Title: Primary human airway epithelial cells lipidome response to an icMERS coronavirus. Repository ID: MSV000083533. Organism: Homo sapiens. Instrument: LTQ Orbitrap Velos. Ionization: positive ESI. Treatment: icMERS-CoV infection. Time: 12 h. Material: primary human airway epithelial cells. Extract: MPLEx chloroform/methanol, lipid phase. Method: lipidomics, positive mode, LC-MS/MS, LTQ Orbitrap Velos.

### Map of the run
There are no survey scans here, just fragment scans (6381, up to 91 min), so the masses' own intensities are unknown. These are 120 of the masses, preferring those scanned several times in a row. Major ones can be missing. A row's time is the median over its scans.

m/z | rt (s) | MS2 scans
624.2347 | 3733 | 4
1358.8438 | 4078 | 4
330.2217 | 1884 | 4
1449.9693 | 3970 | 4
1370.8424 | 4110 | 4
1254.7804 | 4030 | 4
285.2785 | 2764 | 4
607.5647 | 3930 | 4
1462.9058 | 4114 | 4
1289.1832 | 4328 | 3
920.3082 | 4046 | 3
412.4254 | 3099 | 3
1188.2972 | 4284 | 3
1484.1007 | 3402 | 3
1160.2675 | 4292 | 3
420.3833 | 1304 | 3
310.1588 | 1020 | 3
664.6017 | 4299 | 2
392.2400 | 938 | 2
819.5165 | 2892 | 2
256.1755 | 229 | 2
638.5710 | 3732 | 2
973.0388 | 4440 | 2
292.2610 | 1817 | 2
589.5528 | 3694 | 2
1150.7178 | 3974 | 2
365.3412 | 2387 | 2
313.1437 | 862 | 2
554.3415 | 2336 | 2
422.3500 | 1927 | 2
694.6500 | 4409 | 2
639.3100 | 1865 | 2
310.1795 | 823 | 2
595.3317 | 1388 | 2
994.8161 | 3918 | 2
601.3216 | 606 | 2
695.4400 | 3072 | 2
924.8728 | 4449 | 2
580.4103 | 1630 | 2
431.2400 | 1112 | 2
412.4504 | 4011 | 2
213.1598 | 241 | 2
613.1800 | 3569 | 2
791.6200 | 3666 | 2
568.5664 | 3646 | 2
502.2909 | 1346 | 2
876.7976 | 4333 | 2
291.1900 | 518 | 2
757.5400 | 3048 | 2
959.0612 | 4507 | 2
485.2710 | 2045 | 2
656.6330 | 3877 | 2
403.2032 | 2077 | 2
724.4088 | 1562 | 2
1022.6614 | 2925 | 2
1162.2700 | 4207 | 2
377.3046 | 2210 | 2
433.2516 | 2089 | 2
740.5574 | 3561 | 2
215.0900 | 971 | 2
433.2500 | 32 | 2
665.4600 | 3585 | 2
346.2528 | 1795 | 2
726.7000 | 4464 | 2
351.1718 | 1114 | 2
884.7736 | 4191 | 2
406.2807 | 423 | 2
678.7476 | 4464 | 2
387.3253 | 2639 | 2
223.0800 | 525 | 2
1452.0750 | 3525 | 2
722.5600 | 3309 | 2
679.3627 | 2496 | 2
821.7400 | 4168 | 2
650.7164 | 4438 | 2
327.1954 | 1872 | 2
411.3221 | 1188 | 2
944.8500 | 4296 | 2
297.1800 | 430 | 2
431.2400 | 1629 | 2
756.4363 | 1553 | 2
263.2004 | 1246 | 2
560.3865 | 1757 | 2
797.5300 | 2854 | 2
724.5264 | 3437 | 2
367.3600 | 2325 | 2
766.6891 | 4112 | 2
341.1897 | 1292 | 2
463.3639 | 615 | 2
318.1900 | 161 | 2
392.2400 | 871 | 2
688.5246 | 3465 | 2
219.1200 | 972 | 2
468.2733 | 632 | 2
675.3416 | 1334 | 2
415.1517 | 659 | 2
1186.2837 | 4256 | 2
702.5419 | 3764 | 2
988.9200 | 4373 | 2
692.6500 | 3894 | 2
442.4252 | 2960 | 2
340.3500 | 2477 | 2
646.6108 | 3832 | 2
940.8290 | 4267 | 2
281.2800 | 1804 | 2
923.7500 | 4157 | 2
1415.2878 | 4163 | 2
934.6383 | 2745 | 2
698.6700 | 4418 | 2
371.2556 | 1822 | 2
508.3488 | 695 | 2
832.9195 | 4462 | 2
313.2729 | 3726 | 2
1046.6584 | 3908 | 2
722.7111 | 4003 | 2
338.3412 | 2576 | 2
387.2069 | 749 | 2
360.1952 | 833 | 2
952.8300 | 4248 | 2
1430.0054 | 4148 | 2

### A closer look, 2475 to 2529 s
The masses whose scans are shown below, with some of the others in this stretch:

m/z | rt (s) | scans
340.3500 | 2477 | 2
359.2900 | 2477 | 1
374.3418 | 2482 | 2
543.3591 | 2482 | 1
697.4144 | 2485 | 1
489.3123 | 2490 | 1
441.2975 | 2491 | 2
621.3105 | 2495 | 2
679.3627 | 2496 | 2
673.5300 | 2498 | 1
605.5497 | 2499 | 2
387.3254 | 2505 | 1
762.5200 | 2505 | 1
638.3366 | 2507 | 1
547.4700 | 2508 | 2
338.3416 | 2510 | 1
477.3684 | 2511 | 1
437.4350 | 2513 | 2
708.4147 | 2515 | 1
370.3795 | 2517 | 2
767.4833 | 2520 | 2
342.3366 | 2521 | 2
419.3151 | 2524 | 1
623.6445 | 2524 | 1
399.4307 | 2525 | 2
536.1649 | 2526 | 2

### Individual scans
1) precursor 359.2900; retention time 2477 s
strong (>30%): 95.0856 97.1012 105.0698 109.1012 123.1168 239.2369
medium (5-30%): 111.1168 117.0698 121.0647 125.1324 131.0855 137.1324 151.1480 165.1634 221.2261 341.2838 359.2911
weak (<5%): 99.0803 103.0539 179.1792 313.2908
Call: Low-mass fragments fit 165.1634 C12H21+, 151.1480 C11H19+, 137.1324 C10H17+, 131.0855 C10H11+, 125.1324 C9H17+, 123.1168 C9H15+, 117.0698 C9H9+, 111.1168 C8H15+, 109.1012 C8H13+, 105.0698 C8H9+, 97.1012 C7H13+, 95.0856 C7H11+. Candidate ion formulas, none certain: C19H39N2O4+ 0.47. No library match.

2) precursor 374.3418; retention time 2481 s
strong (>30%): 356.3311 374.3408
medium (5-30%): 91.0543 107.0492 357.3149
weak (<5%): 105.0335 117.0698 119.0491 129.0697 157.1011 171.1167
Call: Ion C25H44NO+, likely [M+H]+ of C25H43NO; structure open. Estimated probability 0.97.
Possible structures for C25H43NO [M+H]+ (probability): 0.25 2-amino-1-phenylnonadecan-1-one, CCCCCCCCCCCCCCCCCC(N)C(=O)c1ccccc1; 0.04 CCCCCCCCCCCCCCCCCC(=O)C(N)c1ccccc1 (in silico); 0.71 something else
Peak formulas, by exact mass: 91.0543 = C7H7+; 107.0492 = C7H7O+; 356.3311 = C25H42N+; 357.3149 = C25H41O+; 374.3408 = C25H44NO+ (precursor)

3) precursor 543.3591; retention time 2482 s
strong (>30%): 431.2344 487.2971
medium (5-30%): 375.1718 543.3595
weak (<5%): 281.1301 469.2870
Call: Ion C33H52O4P+, likely [M+H]+ of C33H51O4P; structure open. Estimated probability 0.91.
Possible structures for C33H51O4P [M+H]+ (probability): 0.14 CCC(C)OP1(=O)Oc2c(cc(C(C)(C)C)cc2C(C)(C)C)Cc2cc(C(C)(C)C)cc(C(C)(C)C)c2O1; 0.86 something else
Peak formulas, by exact mass: 375.1718 = C21H28O4P+; 431.2344 = C25H36O4P+; 487.2971 = C29H44O4P+; 543.3595 = C33H52O4P+ (precursor)

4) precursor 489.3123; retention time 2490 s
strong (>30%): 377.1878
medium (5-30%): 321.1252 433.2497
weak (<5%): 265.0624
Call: Ion C29H46O4P+, likely [M+H]+ of C29H45O4P; structure open. Estimated probability 0.92.
Possible structures for C29H45O4P [M+H]+ (probability): 0.30 bis(2,4-ditert-butylphenyl) methyl phosphate, COP(=O)(Oc1ccc(C(C)(C)C)cc1C(C)(C)C)Oc1ccc(C(C)(C)C)cc1C(C)(C)C; 0.70 something else
Peak formulas, by exact mass: 321.1252 = C17H22O4P+; 377.1878 = C21H30O4P+; 433.2497 = C25H38O4P+

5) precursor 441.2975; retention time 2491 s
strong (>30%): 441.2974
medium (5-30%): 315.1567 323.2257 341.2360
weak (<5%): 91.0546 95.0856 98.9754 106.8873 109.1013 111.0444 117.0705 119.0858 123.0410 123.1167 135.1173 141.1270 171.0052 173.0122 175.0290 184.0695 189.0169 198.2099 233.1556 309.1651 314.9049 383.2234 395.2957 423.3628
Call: Ion C26H42NaO4+, likely [M+Na]+ of C26H42O4; structure open.

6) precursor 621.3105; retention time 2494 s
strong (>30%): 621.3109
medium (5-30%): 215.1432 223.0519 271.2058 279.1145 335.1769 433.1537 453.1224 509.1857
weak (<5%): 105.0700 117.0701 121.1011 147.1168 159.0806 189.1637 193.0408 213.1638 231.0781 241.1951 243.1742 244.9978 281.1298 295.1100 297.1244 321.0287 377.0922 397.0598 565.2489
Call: Ion C33H51O7P2+, likely [M+H]+ of C33H50O7P2; structure open. Estimated probability 0.96. Class: Benzene and substituted derivatives.
Peak formulas, by exact mass: 105.0700 = C8H9+; 117.0701 = C9H9+; 121.1011 = C9H13+; 147.1168 = C11H15+; 159.0806 = C11H11O+; 189.1637 = C14H21+; 213.1638 = C16H21+; 215.1432 = C15H19O+; 223.0519 = C11H12O3P+; 241.1951 = C18H25+; 243.1742 = C17H23O+; 244.9978 = C5H11O7P2+; 271.2058 = C19H27O+; 279.1145 = C15H20O3P+; 281.1298 = C15H22O3P+; 297.1244 = C15H22O4P+; 321.0287 = C11H15O7P2+; 335.1769 = C19H28O3P+; 377.0922 = C15H23O7P2+; 397.0598 = C17H19O7P2+; 433.1537 = C19H31O7P2+; 453.1224 = C21H27O7P2+; 509.1857 = C25H35O7P2+; 565.2489 = C29H43O7P2+; 621.3109 = C33H51O7P2+ (precursor)

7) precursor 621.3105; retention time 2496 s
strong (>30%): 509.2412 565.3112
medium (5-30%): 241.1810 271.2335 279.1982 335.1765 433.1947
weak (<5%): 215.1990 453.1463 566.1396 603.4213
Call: Ion formula C33H51O7P2+; adduct and structure open. A better scan would help confirm this. Much of the strong signal is not assigned to this ion.

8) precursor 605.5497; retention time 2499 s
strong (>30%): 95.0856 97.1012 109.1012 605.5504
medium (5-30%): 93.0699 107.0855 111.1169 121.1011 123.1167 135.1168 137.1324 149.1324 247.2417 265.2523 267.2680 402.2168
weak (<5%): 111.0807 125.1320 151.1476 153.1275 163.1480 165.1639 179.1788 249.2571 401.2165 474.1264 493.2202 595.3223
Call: Ion formula C39H73O4+; adduct and structure open. Estimated probability 1.00. Class: Glycerolipids.
Peak formulas, by exact mass: 93.0699 = C7H9+; 95.0856 = C7H11+; 97.1012 = C7H13+; 107.0855 = C8H11+; 109.1012 = C8H13+; 111.0807 = C7H11O+; 111.1169 = C8H15+; 121.1011 = C9H13+; 123.1167 = C9H15+; 125.1320 = C9H17+; 135.1168 = C10H15+; 137.1324 = C10H17+; 149.1324 = C11H17+; 151.1476 = C11H19+; 153.1275 = C10H17O+; 163.1480 = C12H19+; 165.1639 = C12H21+; 247.2417 = C18H31+; 249.2571 = C18H33+; 265.2523 = C18H33O+; 267.2680 = C18H35O+; 605.5504 = C39H73O4+ (precursor)

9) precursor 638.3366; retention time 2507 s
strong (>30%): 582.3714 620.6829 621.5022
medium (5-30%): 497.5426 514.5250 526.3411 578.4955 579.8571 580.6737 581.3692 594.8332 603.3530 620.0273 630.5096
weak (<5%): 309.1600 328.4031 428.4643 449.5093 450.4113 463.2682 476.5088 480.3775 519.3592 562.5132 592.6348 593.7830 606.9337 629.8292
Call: Tentative composition C33H54NO7P2+. This ion alone may not settle the call. Much of the strong signal is not assigned to this ion.

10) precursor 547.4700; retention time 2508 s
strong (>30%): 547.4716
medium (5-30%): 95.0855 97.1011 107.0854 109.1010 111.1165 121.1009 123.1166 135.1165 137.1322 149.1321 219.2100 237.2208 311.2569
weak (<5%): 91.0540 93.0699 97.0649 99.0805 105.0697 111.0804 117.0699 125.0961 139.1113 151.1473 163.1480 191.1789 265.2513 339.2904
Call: Ion C35H63O4+, likely [M+H-H2O]+ of C35H64O5; structure open. Estimated probability 0.92. Class: Glycerolipids.
Peak formulas, by exact mass: 91.0540 = C7H7+; 93.0699 = C7H9+; 95.0855 = C7H11+; 97.0649 = C6H9O+; 97.1011 = C7H13+; 99.0805 = C6H11O+; 105.0697 = C8H9+; 107.0854 = C8H11+; 109.1010 = C8H13+; 111.0804 = C7H11O+; 111.1165 = C8H15+; 117.0699 = C9H9+; 121.1009 = C9H13+; 123.1166 = C9H15+; 125.0961 = C8H13O+; 135.1165 = C10H15+; 137.1322 = C10H17+; 139.1113 = C9H15O+; 149.1321 = C11H17+; 151.1473 = C11H19+; 163.1480 = C12H19+; 191.1789 = C14H23+; 219.2100 = C16H27+; 237.2208 = C16H29O+; 265.2513 = C18H33O+; 311.2569 = C19H35O3+; 339.2904 = C21H39O3+; 547.4716 = C35H63O4+ (precursor)

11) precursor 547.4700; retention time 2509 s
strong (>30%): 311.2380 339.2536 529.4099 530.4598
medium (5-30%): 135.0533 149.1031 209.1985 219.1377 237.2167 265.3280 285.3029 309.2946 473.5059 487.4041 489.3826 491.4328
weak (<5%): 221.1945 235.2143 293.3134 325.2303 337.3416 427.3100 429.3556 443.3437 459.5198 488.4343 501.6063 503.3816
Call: Ion formula C35H63O4+; adduct and structure open. A better scan would help confirm this. Much of the strong signal is not assigned to this ion.

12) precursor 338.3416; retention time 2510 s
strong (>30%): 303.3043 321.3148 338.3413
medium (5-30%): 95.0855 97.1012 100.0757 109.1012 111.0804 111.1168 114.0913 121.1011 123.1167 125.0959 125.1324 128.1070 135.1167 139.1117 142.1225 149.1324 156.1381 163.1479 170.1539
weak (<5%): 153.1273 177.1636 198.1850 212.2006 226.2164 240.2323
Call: Ion C22H44NO+, likely [M+H]+ of C22H43NO; structure open. Estimated probability 0.97. Class: Fatty Acyls.
Peak formulas, by exact mass: 95.0855 = C7H11+; 97.1012 = C7H13+; 100.0757 = C5H10NO+; 109.1012 = C8H13+; 111.0804 = C7H11O+; 111.1168 = C8H15+; 114.0913 = C6H12NO+; 121.1011 = C9H13+; 123.1167 = C9H15+; 125.0959 = C8H13O+; 125.1324 = C9H17+; 128.1070 = C7H14NO+; 135.1167 = C10H15+; 139.1117 = C9H15O+; 142.1225 = C8H16NO+; 149.1324 = C11H17+; 153.1273 = C10H17O+; 156.1381 = C9H18NO+; 163.1479 = C12H19+; 170.1539 = C10H20NO+; 177.1636 = C13H21+; 198.1850 = C12H24NO+; 212.2006 = C13H26NO+; 226.2164 = C14H28NO+; 240.2323 = C15H30NO+; 303.3043 = C22H39+; 321.3148 = C22H41O+; 338.3413 = C22H44NO+ (precursor)

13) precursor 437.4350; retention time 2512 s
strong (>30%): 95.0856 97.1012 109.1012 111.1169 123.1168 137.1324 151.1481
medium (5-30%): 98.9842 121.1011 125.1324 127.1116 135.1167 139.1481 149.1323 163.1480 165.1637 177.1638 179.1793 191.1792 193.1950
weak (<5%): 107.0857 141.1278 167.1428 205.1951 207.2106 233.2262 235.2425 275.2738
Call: Ion C29H57O2+, likely [M+H]+ of C29H56O2; structure open. Estimated probability 0.86.
Peak formulas, by exact mass: 95.0856 = C7H11+; 97.1012 = C7H13+; 109.1012 = C8H13+; 111.1169 = C8H15+; 121.1011 = C9H13+; 123.1168 = C9H15+; 125.1324 = C9H17+; 127.1116 = C8H15O+; 135.1167 = C10H15+; 137.1324 = C10H17+; 139.1481 = C10H19+; 149.1323 = C11H17+; 151.1481 = C11H19+; 163.1480 = C12H19+; 165.1637 = C12H21+; 177.1638 = C13H21+; 179.1793 = C13H23+; 191.1792 = C14H23+; 193.1950 = C14H25+; 207.2106 = C15H27+; 233.2262 = C17H29+

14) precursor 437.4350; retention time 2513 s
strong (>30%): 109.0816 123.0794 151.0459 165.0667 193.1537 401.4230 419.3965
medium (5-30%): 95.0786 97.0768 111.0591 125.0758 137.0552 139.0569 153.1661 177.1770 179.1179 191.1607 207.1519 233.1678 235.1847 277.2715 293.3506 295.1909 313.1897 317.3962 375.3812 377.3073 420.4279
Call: Ion formula C29H57O2+; adduct and structure open. A better scan would help confirm this. Much of the strong signal is not assigned to this ion.

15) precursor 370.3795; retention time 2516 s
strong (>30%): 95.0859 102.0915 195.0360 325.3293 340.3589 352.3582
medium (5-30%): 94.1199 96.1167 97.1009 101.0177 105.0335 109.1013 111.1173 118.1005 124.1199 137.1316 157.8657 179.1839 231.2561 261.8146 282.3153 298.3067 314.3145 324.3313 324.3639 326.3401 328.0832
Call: Low-mass fragments fit 137.1316 C10H17+, 111.1173 C8H15+, 109.1013 C8H13+, 102.0915 C5H12NO+, 97.1009 C7H13+, 95.0859 C7H11+. No confident formula. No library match.

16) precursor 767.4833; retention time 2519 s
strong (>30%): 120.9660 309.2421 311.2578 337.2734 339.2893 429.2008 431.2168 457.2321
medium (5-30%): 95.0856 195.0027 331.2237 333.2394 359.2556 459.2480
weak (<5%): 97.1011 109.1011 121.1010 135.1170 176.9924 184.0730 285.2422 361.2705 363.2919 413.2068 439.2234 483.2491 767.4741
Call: Ion C40H73NaO10P+, likely [M+Na]+ of C40H73O10P; structure open. Estimated probability 0.83. Class: Glycerophospholipids.
Peak formulas, by exact mass: 95.0856 = C7H11+; 195.0027 = C3H9NaO6P+; 309.2421 = C19H33O3+; 311.2578 = C19H35O3+; 331.2237 = C19H32NaO3+; 333.2394 = C19H34NaO3+; 337.2734 = C21H37O3+; 339.2893 = C21H39O3+; 359.2556 = C21H36NaO3+; 361.2705 = C21H38NaO3+; 429.2008 = C19H35NaO7P+; 457.2321 = C21H39NaO7P+; 767.4741 = C40H73NaO10P+ (precursor)

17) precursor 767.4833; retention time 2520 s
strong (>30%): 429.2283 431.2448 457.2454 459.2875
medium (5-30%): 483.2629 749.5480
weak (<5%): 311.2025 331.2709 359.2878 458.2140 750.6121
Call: Tentative composition C40H73NaO10P+. A better scan would help confirm this.

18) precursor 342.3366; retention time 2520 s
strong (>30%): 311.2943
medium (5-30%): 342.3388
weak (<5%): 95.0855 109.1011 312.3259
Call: Ion formula C21H44NO2+; adduct and structure open. Estimated probability 0.99.
Peak formulas, by exact mass: 311.2943 = C20H39O2+; 342.3388 = C21H44NO2+ (precursor)

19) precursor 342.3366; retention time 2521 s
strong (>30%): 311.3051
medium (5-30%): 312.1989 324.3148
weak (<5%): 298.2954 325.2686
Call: Tentative composition C21H44NO2+. Much of the strong signal is not assigned to this ion.

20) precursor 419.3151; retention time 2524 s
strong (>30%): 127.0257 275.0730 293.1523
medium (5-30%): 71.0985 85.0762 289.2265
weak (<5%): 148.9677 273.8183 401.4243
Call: Tentative composition C26H43O4+. A better scan would help confirm this. Much of the strong signal is not assigned to this ion.

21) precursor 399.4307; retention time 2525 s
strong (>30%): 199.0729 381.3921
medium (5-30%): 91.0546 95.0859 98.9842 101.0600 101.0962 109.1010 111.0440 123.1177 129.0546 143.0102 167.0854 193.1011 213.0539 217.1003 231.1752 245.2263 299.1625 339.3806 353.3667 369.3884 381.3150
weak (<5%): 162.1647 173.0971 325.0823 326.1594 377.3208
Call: Low-mass fragments fit 123.1177 C9H15+, 109.1010 C8H13+, 101.0962 C6H13O+, 101.0600 C5H9O2+, 95.0859 C7H11+, 91.0546 C7H7+. No confident formula. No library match.

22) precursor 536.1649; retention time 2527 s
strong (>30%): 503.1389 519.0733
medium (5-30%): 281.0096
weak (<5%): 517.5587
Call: Reads as siloxane background ion. A better scan would help confirm this. Estimated probability 0.93.

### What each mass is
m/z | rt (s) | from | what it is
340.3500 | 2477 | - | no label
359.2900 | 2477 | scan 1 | no label
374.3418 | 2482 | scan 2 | probably C25H43NO [M+H]+
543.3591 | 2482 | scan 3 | probably C33H51O4P [M+H]+
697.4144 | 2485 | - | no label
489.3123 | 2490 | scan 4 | probably C29H45O4P [M+H]+
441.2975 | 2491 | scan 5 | probably C26H42O4 [M+Na]+
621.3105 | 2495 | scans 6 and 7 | probably C33H50O7P2 [M+H]+
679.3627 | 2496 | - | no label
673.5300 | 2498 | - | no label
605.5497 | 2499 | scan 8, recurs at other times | C39H73O4+ (perhaps background, or a peak's tail)
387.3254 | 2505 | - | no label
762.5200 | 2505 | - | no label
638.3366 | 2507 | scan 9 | tentatively C33H54NO7P2+ (the spectrum may be mixed)
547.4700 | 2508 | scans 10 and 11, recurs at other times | probably C35H64O5 [M+H-H2O]+ (perhaps background, or a peak's tail)
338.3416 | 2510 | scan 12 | probably C22H43NO [M+H]+
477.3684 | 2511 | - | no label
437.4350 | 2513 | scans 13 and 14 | probably C29H56O2 [M+H]+
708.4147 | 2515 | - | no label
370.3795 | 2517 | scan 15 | no label
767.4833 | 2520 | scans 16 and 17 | probably C40H73O10P [M+Na]+
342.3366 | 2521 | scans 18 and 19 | C21H44NO2+
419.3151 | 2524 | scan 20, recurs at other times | tentatively C26H43O4+ (the spectrum may be mixed) (perhaps background, or a peak's tail)
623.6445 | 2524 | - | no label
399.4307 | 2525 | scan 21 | no label
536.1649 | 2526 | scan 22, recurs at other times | probably a siloxane background ion (perhaps background, or a peak's tail)